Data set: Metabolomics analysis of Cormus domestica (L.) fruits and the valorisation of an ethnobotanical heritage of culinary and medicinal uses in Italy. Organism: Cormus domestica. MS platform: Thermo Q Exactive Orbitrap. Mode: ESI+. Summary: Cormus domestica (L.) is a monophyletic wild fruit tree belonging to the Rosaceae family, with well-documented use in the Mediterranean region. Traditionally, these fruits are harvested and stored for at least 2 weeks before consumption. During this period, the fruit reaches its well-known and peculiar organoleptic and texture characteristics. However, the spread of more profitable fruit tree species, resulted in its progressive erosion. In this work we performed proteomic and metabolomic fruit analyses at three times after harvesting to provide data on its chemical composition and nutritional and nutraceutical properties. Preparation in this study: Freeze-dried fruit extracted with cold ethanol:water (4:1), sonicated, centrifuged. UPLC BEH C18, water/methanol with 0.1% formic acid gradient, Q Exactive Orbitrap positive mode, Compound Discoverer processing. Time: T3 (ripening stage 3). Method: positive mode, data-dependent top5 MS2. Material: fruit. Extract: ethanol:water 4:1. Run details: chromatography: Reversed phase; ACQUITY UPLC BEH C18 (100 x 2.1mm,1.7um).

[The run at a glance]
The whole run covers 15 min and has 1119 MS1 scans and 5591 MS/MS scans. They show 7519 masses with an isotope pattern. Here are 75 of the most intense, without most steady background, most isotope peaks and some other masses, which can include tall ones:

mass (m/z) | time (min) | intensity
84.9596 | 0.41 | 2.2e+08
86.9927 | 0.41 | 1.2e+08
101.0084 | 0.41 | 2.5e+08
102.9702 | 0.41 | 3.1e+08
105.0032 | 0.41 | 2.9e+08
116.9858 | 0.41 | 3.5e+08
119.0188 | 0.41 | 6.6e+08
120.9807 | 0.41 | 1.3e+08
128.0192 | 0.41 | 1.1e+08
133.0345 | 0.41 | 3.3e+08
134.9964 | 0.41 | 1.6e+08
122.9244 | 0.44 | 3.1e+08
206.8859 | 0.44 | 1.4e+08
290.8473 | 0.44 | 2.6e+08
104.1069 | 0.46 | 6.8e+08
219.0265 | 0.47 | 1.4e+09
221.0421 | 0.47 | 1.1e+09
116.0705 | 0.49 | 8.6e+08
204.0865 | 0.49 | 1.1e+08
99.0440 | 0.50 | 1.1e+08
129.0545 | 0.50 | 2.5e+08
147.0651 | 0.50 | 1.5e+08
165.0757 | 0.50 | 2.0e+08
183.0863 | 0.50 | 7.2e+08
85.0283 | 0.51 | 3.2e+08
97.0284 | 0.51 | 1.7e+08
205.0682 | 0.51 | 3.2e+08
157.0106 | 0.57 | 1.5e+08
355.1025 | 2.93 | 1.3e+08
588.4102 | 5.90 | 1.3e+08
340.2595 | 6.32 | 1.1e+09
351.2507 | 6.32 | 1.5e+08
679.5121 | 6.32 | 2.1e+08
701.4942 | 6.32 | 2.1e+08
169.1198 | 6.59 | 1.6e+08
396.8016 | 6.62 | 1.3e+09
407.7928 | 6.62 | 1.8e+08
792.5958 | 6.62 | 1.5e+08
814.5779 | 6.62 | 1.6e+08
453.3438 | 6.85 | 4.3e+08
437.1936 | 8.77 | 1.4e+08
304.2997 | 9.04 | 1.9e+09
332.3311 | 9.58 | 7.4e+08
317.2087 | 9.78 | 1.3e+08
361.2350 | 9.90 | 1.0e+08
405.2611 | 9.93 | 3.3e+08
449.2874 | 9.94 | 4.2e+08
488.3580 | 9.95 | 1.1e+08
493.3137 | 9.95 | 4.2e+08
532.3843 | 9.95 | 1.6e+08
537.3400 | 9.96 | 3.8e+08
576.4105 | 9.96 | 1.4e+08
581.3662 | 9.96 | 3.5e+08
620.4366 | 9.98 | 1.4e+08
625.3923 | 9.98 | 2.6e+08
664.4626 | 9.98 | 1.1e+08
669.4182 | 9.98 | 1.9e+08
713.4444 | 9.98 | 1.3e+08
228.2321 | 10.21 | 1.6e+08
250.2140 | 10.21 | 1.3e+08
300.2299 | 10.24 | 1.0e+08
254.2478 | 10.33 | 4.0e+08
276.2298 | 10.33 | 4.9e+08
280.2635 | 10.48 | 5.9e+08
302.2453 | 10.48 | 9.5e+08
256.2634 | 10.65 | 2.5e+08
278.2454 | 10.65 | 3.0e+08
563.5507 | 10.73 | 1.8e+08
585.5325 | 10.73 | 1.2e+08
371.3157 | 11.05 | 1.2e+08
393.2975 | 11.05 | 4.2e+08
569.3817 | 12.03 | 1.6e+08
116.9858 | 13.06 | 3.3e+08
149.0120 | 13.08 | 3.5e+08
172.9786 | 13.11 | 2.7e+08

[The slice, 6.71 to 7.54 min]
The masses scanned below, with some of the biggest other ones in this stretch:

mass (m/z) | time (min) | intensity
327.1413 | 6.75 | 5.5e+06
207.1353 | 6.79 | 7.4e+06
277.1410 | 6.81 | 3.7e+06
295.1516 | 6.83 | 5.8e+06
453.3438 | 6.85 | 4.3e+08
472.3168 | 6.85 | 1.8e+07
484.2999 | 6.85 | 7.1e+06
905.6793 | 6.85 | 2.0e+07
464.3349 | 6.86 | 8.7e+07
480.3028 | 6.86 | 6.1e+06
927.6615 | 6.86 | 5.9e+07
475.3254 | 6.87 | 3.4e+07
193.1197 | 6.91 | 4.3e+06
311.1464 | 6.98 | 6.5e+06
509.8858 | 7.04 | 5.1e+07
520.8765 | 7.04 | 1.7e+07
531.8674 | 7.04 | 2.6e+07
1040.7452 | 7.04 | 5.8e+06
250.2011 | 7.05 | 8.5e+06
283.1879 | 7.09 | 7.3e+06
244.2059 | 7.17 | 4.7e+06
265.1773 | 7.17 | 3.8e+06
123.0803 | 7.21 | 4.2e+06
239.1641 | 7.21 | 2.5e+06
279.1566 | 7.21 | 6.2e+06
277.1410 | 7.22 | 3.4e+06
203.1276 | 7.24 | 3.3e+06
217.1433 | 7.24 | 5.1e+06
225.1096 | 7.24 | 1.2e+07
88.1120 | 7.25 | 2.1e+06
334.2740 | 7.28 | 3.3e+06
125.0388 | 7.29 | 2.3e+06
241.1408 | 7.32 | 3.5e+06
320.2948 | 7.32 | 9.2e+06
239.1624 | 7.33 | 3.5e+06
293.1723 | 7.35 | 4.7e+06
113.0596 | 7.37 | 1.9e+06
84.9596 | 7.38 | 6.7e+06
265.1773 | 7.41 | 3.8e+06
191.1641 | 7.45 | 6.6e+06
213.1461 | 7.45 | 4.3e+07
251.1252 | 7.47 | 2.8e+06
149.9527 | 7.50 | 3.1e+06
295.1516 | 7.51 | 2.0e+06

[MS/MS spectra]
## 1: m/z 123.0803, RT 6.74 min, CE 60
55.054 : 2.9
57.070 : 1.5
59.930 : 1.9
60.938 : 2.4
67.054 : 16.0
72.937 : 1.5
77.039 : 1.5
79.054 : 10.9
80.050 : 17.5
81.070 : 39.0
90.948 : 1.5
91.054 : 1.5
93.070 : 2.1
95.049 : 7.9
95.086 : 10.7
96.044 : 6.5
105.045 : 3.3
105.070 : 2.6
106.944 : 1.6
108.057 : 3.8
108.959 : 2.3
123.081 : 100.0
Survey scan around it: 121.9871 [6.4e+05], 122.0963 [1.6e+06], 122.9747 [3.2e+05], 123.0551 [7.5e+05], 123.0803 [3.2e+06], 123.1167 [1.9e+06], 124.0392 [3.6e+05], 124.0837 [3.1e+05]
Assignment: C8H11O+; most likely C8H10O as [M+H]+. No structure assigned.
Possible structures for C8H10O [M+H]+ (probability):
- 4-Ethylphenol, CCc1ccc(O)cc1 (13%)
- 1-Phenylethanol, CC(O)c1ccccc1 (7%)
- 2-Ethylphenol, CCc1ccccc1O (4%)
- 2-Methylbenzyl alcohol, Cc1ccccc1CO (3%)
- none of these (73%)
Annotated peaks:
- 55.054 C4H7+ (loss of C4H4O)
- 67.054 C5H7+ (loss of C3H4O)
- 79.054 C6H7+ (loss of C2H4O)
- 81.070 C6H9+ (loss of C2H2O)
- 93.070 C7H9+ (loss of CH2O)
- 95.049 C6H7O+ (loss of C2H4)
- 95.086 C7H11+ (loss of CO)
- 105.070 C8H9+ (loss of H2O)
- 123.081 C8H11O+ (precursor)

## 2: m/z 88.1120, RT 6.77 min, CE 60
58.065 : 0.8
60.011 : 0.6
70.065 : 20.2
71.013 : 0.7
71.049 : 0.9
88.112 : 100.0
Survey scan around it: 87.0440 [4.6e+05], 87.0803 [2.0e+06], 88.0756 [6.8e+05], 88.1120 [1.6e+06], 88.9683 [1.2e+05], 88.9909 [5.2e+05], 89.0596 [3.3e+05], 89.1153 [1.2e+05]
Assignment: Best ion formula, uncertain: C5H14N+.

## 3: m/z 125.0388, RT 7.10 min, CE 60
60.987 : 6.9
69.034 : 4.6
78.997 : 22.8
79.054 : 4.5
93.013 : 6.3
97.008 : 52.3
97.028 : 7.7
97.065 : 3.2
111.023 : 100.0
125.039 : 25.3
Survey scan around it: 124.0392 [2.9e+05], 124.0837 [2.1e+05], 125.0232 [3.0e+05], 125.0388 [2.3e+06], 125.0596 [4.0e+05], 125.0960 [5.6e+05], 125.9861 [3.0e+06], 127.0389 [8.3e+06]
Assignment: Reads as aluminium adduct ion (AlC2H10O4+).

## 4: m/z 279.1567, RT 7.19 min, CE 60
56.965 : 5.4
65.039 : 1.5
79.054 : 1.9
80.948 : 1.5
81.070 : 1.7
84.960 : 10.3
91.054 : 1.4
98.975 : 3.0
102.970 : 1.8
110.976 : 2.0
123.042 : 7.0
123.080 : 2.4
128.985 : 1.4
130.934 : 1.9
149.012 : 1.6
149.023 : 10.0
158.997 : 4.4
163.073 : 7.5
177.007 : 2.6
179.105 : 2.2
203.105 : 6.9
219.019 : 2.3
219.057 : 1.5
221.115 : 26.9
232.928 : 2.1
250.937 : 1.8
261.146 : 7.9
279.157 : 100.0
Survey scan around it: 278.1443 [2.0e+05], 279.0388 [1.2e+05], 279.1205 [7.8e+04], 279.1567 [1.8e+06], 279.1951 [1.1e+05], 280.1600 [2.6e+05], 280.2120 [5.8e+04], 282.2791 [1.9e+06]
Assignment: C14H24NaO4+; most likely C14H24O4 as [M+Na]+. No structure assigned.
Annotated peaks:
- 65.039 C5H5+
- 79.054 C6H7+
- 81.070 C6H9+
- 91.054 C7H7+
- 123.042 C5H8NaO2+
- 123.080 C8H11O+
- 163.073 C8H12NaO2+
- 179.105 C9H16NaO2+
- 203.105 C11H16NaO2+ (loss of C3H8O2)
- 221.115 C11H18NaO3+ (loss of C3H6O)
- 261.146 C14H22NaO3+ (loss of H2O)
- 279.157 C14H24NaO4+ (precursor)

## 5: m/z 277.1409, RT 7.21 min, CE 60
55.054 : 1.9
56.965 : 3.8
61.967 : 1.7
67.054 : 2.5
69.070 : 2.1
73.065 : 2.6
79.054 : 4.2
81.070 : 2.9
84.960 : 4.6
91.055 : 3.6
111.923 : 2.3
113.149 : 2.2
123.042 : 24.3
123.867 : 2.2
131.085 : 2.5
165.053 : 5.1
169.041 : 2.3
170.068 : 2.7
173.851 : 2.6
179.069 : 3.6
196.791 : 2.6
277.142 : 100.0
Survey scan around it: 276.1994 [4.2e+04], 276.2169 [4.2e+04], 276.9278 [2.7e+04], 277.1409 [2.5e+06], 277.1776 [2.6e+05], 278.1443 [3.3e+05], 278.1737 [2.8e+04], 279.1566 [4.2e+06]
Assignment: Best ion formula, uncertain: C14H22NaO4+. A better scan would help confirm this.
Annotated peaks:
- 55.054 C4H7+
- 67.054 C5H7+
- 69.070 C5H9+
- 73.065 C4H9O+
- 79.054 C6H7+
- 81.070 C6H9+
- 91.055 C7H7+
- 123.042 C5H8NaO2+
- 131.085 C10H11+
- 165.053 C7H10NaO3+
- 179.069 C8H12NaO3+ (loss of C6H10O)
- 277.142 C14H22NaO4+ (precursor)

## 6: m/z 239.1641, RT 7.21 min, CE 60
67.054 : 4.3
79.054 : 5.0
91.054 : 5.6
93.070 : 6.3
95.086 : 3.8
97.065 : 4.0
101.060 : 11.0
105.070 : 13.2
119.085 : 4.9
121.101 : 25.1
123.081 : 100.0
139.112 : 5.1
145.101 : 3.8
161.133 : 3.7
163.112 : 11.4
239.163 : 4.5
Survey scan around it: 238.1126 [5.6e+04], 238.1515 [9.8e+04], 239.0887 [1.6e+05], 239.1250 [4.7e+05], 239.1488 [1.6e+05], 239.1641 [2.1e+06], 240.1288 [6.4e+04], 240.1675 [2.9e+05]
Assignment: C14H23O3+; most likely C14H22O3 as [M+H]+. No structure assigned.
Annotated peaks:
- 67.054 C5H7+
- 79.054 C6H7+
- 91.054 C7H7+
- 93.070 C7H9+
- 97.065 C6H9O+
- 101.060 C5H9O2+
- 105.070 C8H9+
- 119.085 C9H11+
- 121.101 C9H13+
- 123.081 C8H11O+
- 139.112 C9H15O+
- 163.112 C11H15O+ (loss of C3H8O2)
- 239.163 C14H23O3+ (precursor)

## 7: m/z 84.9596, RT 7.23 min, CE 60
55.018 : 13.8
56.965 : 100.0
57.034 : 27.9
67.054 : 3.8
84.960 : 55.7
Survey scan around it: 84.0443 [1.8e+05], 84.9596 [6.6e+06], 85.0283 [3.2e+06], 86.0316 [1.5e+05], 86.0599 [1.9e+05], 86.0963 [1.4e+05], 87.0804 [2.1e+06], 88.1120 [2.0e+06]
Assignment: Likely inorganic or metal-containing ion.

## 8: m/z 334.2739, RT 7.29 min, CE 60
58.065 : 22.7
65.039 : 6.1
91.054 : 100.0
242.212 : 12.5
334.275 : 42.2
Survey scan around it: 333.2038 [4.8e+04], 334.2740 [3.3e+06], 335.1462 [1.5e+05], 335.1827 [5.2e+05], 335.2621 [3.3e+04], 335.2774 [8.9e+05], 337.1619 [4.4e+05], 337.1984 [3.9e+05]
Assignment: C21H36NO2+; most likely C21H36NO2 as [M]+. No structure assigned. Class: Benzene and substituted derivatives.
Possible structures for C21H36NO2 [M]+ (probability):
- C[N+](C)(CCCCCCCCCCCC(=O)O)Cc1ccccc1 (in silico) (20%)
- none of these (80%)
Annotated peaks:
- 58.065 C3H8N+
- 65.039 C5H5+
- 91.054 C7H7+
- 242.212 C14H28NO2+ (loss of C7H8)
- 334.275 C21H36NO2+ (precursor)

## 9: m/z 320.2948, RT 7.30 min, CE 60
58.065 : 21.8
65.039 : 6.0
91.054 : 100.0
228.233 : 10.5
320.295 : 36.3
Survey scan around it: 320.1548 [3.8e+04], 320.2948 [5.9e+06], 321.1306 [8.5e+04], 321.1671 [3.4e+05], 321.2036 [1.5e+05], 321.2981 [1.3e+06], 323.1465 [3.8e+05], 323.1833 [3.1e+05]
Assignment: C21H38NO+; most likely C21H38NO as [M]+. No structure assigned. Class: Benzene and substituted derivatives.
Annotated peaks:
- 58.065 C3H8N+
- 65.039 C5H5+
- 91.054 C7H7+
- 228.233 C14H30NO+ (loss of C7H8)
- 320.295 C21H38NO+ (precursor)

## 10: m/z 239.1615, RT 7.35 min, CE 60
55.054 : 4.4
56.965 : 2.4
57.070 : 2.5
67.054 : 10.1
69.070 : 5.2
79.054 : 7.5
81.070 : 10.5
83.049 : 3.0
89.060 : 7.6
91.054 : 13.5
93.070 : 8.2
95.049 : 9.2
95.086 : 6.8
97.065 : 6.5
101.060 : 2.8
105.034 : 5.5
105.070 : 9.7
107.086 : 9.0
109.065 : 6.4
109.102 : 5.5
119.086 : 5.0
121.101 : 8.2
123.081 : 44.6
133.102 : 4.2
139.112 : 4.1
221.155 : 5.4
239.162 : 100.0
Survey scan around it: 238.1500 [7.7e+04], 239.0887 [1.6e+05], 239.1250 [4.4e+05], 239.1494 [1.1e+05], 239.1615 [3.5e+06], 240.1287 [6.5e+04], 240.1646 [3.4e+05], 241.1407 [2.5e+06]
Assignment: Best ion formula, uncertain: C12H24NaO3+.
Annotated peaks:
- 55.054 C4H7+
- 57.070 C4H9+
- 67.054 C5H7+
- 69.070 C5H9+
- 79.054 C6H7+
- 81.070 C6H9+
- 83.049 C5H7O+
- 91.054 C7H7+
- 93.070 C7H9+
- 95.049 C6H7O+
- 95.086 C7H11+
- 97.065 C6H9O+
- 101.060 C5H9O2+
- 105.070 C8H9+
- 107.086 C8H11+
- 109.065 C7H9O+
- 109.102 C8H13+
- 119.086 C9H11+
- 121.101 C9H13+
- 123.081 C8H11O+
- 133.102 C10H13+
- 139.112 C9H15O+
- 239.162 C12H24NaO3+ (precursor)

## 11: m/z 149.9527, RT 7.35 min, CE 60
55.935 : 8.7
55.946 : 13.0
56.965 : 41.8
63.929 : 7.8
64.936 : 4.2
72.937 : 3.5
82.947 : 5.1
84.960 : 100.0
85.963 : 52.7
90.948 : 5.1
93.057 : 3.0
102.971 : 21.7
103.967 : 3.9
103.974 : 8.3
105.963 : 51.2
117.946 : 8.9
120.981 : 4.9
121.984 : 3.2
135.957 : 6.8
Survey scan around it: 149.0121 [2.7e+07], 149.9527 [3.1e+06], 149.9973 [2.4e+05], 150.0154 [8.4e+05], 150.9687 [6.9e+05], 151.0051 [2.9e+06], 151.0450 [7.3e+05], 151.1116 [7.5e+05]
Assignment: Likely inorganic or metal-containing ion.

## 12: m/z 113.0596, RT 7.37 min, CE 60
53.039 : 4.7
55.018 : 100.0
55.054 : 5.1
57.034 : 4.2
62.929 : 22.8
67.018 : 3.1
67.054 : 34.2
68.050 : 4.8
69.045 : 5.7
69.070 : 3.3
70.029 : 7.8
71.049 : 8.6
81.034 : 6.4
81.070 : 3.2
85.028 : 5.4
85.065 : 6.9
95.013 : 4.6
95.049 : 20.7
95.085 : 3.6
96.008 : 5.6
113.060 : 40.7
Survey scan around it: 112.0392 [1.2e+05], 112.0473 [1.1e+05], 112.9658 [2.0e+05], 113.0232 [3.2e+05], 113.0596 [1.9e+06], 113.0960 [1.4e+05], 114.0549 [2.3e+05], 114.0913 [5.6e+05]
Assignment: C6H9O2+; most likely C6H8O2 as [M+H]+. No structure assigned.
Annotated peaks:
- 53.039 C4H5+ (loss of C2H4O2)
- 55.018 C3H3O+ (loss of C3H6O)
- 55.054 C4H7+ (loss of C2H2O2)
- 57.034 C3H5O+ (loss of C3H4O)
- 67.054 C5H7+ (loss of CH2O2)
- 71.049 C4H7O+ (loss of C2H2O)
- 81.034 C5H5O+ (loss of CH4O)
- 85.028 C4H5O2+ (loss of C2H4)
- 85.065 C5H9O+ (loss of CO)
- 95.049 C6H7O+ (loss of H2O)
- 113.060 C6H9O2+ (precursor)

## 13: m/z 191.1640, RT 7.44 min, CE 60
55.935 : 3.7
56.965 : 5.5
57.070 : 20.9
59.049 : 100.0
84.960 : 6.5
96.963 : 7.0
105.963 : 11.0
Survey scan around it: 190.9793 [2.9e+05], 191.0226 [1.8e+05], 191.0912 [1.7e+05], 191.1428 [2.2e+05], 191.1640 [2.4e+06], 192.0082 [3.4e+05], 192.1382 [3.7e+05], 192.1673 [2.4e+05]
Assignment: C10H23O3+; most likely C10H22O3 as [M+H]+. No structure assigned. Class: Organooxygen compounds.
Possible structures for C10H22O3 [M+H]+ (probability):
- 1-(1-butoxypropan-2-yloxy)propan-2-ol, CCCCOCC(C)OCC(C)O (10%)
- 3-(3-butoxypropoxy)propan-1-ol, CCCCOCCCOCCCO (in silico) (10%)
- 2-(2-butoxypropoxy)propan-1-ol, CCCCOC(C)COC(C)CO (3%)
- none of these (77%)
Annotated peaks:
- 57.070 C4H9+
- 59.049 C3H7O+

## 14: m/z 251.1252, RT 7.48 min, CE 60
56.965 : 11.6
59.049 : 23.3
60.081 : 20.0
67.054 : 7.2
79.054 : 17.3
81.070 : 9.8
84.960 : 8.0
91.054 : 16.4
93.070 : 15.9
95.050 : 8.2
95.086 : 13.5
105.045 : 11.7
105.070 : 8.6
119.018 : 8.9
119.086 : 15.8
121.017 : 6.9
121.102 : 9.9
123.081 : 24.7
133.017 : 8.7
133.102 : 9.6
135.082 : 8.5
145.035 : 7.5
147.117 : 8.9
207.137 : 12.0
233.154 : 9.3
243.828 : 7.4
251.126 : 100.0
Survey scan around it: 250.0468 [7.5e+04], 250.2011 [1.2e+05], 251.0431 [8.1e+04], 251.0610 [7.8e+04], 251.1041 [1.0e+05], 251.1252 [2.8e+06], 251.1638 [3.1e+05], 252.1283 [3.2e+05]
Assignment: C12H20NaO4+; most likely C12H20O4 as [M+Na]+. No structure assigned.
Annotated peaks:
- 59.049 C3H7O+
- 67.054 C5H7+
- 79.054 C6H7+
- 81.070 C6H9+
- 91.054 C7H7+
- 93.070 C7H9+
- 95.050 C6H7O+
- 95.086 C7H11+
- 105.070 C8H9+
- 119.086 C9H11+
- 121.102 C9H13+
- 123.081 C8H11O+
- 133.102 C10H13+
- 147.117 C11H15+
- 251.126 C12H20NaO4+ (precursor)

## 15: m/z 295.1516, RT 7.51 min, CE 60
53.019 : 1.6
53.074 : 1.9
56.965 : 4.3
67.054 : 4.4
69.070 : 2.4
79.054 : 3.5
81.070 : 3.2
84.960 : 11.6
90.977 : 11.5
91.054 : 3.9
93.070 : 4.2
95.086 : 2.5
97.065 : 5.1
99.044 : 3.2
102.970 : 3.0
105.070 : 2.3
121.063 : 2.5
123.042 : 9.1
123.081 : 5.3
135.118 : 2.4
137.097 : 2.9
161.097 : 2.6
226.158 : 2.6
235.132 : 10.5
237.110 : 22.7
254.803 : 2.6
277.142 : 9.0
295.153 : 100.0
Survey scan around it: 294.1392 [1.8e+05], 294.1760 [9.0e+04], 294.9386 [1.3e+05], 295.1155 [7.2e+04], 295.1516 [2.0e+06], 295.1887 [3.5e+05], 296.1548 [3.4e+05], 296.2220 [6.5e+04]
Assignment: C14H24NaO5+; most likely C14H24O5 as [M+Na]+. No structure assigned.
Annotated peaks:
- 67.054 C5H7+
- 69.070 C5H9+
- 79.054 C6H7+
- 81.070 C6H9+
- 91.054 C7H7+
- 93.070 C7H9+
- 95.086 C7H11+
- 97.065 C6H9O+
- 99.044 C5H7O2+
- 105.070 C8H9+
- 121.063 C6H10NaO+
- 123.042 C5H8NaO2+
- 123.081 C8H11O+
- 135.118 C10H15+
- 137.097 C9H13O+
- 161.097 C11H13O+
- 237.110 C11H18NaO4+ (loss of C3H6O)
- 277.142 C14H22NaO4+ (loss of H2O)
- 295.153 C14H24NaO5+ (precursor)

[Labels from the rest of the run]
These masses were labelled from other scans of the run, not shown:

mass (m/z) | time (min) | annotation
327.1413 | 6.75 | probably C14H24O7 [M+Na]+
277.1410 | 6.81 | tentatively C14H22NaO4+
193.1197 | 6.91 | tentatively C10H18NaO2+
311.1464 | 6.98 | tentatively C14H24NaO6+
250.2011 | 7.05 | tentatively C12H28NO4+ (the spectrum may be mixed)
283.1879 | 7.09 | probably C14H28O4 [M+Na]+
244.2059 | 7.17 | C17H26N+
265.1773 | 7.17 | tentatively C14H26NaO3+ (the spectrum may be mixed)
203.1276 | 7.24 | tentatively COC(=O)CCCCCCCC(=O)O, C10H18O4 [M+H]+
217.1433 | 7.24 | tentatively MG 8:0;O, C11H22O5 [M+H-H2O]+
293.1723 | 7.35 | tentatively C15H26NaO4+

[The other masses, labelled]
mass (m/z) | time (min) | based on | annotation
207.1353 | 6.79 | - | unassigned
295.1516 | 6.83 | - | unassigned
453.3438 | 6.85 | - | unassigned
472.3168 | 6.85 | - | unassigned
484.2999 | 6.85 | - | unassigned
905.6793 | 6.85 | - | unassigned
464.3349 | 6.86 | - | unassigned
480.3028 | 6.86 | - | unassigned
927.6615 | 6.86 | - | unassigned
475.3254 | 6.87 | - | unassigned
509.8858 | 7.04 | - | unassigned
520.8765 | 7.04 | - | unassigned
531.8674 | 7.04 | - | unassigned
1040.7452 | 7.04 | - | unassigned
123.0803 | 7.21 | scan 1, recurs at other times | probably C8H10O [M+H]+ (perhaps background, or a peak's tail)
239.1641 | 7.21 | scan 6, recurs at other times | probably C14H22O3 [M+H]+ (perhaps background, or a peak's tail)
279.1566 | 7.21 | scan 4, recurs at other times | probably C14H24O4 [M+Na]+ (perhaps background, or a peak's tail)
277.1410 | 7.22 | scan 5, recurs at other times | tentatively C14H22NaO4+ (perhaps background, or a peak's tail)
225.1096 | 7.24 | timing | probably [M+Na]+ of the molecule that gives 203.1276 (tentatively COC(=O)CCCCCCCC(=O)O)
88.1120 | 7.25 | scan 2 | tentatively C5H14N+
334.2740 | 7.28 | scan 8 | probably C21H36NO2 [M]+
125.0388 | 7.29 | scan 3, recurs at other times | probably an aluminium adduct ion (perhaps background, or a peak's tail)
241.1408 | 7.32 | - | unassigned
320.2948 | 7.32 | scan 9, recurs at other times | probably C21H38NO [M]+ (perhaps background, or a peak's tail)
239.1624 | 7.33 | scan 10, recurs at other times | tentatively C12H24NaO3+ (perhaps background, or a peak's tail)
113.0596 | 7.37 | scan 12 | probably C6H8O2 [M+H]+
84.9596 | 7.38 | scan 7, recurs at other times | probably an inorganic or metal-containing ion (perhaps background, or a peak's tail)
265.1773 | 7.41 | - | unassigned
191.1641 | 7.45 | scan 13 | probably C10H22O3 [M+H]+
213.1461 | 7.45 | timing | probably [M+Na]+ of the molecule that gives 191.1641 (C10H22O3)
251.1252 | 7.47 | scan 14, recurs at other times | probably C12H20O4 [M+Na]+ (perhaps background, or a peak's tail)
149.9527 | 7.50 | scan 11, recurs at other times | probably an inorganic or metal-containing ion (perhaps background, or a peak's tail)
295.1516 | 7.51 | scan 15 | probably C14H24O5 [M+Na]+

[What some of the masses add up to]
- At 7.24 min, 2 masses probably come from one molecule, tentatively COC(=O)CCCCCCCC(=O)O (C10H18O4): 203.1276 [M+H]+ and 225.1096 [M+Na]+.
- At 7.45 min, 2 masses probably come from one molecule, C10H22O3: 191.1641 [M+H]+ and 213.1461 [M+Na]+.